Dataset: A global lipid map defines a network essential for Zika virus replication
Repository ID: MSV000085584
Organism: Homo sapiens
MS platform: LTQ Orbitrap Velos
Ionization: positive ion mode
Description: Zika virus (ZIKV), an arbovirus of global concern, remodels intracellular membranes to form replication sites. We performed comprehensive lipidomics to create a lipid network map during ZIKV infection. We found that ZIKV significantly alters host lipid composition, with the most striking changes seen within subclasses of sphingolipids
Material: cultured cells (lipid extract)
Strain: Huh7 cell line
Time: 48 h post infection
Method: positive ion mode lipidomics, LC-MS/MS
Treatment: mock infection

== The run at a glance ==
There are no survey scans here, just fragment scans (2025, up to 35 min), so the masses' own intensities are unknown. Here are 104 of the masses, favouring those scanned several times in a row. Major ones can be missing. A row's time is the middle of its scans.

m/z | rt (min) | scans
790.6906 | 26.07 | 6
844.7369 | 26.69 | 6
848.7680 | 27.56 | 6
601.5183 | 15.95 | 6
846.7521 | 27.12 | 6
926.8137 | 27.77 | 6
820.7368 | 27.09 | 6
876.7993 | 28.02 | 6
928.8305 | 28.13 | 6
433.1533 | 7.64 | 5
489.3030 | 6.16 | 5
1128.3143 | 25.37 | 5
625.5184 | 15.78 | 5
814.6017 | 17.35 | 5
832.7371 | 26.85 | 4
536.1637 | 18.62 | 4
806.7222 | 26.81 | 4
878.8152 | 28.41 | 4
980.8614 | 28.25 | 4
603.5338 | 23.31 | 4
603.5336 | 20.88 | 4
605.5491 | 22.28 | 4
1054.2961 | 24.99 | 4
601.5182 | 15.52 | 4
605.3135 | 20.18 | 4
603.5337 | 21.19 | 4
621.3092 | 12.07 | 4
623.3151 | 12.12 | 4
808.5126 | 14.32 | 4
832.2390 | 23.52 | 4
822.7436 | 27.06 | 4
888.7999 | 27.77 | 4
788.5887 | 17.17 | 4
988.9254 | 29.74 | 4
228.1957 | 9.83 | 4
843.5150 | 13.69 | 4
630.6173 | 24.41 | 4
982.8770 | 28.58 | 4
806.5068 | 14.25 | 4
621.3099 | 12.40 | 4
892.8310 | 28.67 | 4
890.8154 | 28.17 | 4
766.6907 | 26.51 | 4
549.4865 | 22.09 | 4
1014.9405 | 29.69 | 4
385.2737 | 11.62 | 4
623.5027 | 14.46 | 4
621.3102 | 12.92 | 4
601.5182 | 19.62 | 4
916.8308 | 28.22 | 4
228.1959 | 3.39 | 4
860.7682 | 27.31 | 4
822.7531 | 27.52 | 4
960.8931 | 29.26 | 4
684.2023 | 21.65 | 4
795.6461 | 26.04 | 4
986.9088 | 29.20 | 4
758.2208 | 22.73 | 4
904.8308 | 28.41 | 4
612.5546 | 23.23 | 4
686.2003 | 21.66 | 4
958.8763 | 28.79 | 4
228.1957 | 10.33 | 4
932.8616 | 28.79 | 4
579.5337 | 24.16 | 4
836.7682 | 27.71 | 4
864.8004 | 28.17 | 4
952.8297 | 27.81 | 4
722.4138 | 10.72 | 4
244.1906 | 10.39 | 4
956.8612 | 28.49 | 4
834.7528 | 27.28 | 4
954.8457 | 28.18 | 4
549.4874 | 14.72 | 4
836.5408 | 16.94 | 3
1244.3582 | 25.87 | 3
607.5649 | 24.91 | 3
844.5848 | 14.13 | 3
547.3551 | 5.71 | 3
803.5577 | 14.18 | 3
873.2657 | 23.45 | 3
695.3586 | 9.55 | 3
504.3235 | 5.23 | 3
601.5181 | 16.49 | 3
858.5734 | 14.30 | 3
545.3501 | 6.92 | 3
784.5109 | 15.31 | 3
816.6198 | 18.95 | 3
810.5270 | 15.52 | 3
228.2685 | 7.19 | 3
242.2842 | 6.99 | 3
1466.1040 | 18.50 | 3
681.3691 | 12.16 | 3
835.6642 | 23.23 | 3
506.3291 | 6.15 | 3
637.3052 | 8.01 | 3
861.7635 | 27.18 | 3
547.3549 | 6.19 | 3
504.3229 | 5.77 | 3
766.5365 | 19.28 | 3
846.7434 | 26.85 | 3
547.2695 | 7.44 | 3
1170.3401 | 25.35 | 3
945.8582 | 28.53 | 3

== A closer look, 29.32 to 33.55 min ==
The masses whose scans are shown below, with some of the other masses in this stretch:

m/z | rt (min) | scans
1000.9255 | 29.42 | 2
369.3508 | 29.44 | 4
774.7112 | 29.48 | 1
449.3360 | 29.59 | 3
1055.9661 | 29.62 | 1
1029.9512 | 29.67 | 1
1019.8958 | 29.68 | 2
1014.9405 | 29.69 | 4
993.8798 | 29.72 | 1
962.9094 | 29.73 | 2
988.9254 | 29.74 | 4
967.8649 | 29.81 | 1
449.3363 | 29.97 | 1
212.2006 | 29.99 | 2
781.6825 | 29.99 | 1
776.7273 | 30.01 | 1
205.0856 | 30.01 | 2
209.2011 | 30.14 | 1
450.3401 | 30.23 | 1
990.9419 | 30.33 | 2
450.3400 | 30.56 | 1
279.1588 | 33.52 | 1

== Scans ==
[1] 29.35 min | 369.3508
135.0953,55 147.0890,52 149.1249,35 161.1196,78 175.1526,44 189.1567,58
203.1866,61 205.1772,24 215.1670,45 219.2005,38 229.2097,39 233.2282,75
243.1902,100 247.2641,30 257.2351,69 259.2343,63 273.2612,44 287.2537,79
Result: Tentative composition C27H45+. This scan alone may not settle the call. Some main peaks are unassigned, so the spectrum may be mixed.

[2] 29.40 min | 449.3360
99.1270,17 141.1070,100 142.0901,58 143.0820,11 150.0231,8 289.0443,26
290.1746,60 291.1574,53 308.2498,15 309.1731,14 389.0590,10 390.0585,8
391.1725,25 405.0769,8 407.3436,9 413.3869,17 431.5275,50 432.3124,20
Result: Tentative composition C26H45N2O4+. Some main peaks are unassigned, so the spectrum may be mixed.

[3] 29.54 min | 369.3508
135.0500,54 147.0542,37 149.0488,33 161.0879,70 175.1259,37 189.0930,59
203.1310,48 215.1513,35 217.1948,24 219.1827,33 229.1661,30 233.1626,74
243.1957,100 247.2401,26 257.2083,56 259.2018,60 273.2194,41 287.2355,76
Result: The ion is C27H45+. This scan alone may not settle the call. Some main peaks are unassigned, so the spectrum may be mixed.

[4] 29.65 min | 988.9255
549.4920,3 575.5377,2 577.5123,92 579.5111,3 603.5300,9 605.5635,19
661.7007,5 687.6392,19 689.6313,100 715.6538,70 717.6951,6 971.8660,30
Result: The ion is C63H122NO6+. This scan alone may not settle the call.

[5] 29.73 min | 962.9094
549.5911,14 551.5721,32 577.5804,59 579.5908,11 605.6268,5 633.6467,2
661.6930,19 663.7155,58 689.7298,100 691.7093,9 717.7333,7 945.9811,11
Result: The ion is C61H120NO6+. This scan alone may not settle the call.

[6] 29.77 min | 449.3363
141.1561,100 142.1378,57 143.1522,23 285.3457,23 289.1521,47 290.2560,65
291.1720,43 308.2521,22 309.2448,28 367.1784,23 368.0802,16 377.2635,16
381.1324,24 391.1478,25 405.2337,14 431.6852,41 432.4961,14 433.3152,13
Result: Tentative composition C26H45N2O4+. This scan alone may not settle the call. Some main peaks are unassigned, so the spectrum may be mixed.

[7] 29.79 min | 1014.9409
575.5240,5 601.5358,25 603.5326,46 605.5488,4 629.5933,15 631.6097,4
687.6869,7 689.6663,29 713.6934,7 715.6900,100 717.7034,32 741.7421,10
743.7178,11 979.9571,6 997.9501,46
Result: The ion is C65H124NO6+.

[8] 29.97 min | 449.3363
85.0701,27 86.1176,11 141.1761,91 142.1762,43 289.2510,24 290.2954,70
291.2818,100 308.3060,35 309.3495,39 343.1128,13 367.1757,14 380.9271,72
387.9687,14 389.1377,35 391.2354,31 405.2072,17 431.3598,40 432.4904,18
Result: Tentative composition C26H45N2O4+. This scan alone may not settle the call. Some main peaks are unassigned, so the spectrum may be mixed.

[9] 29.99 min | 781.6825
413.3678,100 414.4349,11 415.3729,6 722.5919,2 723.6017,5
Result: Tentative composition C53H90NaO2+. This ion alone may not settle the call. Some main peaks are unassigned, so the spectrum may be mixed.

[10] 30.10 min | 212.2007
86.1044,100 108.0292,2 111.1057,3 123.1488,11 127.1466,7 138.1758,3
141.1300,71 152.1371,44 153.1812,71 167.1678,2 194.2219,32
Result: Tentative composition C13H26NO+. This scan alone may not settle the call. Some main peaks are unassigned, so the spectrum may be mixed.

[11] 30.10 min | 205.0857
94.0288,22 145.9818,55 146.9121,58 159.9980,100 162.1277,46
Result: Tentative composition C12H13O3+. This scan alone may not settle the call.

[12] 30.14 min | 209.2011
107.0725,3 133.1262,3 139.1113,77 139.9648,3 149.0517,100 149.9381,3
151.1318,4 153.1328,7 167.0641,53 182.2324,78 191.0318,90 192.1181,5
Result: The ion is C13H25N2+. This scan alone may not settle the call. Some main peaks are unassigned, so the spectrum may be mixed.

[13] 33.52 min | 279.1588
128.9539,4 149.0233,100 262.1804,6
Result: C16H23O4+; most likely C16H22O4 as [M+H]+. No structure assigned. Class: Benzene and substituted derivatives.
Peaks:
- 149.0233 C8H5O3+

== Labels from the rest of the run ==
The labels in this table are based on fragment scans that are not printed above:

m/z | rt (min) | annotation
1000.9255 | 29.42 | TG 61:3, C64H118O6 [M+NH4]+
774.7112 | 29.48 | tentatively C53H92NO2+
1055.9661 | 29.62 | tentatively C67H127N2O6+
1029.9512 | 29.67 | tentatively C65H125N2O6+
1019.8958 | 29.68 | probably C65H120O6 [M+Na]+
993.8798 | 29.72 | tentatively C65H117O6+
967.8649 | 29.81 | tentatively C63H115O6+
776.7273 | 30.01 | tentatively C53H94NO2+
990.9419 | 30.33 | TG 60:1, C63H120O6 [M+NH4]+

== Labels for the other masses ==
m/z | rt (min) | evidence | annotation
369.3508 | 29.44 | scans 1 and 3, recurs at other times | tentatively C27H45+ (the spectrum may be mixed) (perhaps background, or a peak's tail)
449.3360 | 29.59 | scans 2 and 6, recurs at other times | tentatively C26H45N2O4+ (the spectrum may be mixed) (perhaps background, or a peak's tail)
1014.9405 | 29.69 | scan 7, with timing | probably [M+NH4]+ of the molecule that gives 1019.8958 (C65H120O6)
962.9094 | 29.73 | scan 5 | probably C61H120NO6+
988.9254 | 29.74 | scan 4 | probably C63H122NO6+
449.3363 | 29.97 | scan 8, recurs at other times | tentatively C26H45N2O4+ (the spectrum may be mixed) (perhaps background, or a peak's tail)
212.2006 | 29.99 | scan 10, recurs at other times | tentatively C13H26NO+ (the spectrum may be mixed) (perhaps background, or a peak's tail)
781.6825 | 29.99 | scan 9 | tentatively C53H90NaO2+ (the spectrum may be mixed)
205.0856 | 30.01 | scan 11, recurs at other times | tentatively C12H13O3+ (perhaps background, or a peak's tail)
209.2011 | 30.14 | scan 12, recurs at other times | probably C13H25N2+ (the spectrum may be mixed) (perhaps background, or a peak's tail)
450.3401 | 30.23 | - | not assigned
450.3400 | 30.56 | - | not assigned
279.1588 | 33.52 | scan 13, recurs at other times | probably C16H22O4 [M+H]+ (perhaps background, or a peak's tail)

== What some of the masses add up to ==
- At 29.68 min, 2 masses probably come from one molecule, C65H120O6: 1019.8958 [M+Na]+ and 1014.9405 [M+NH4]+.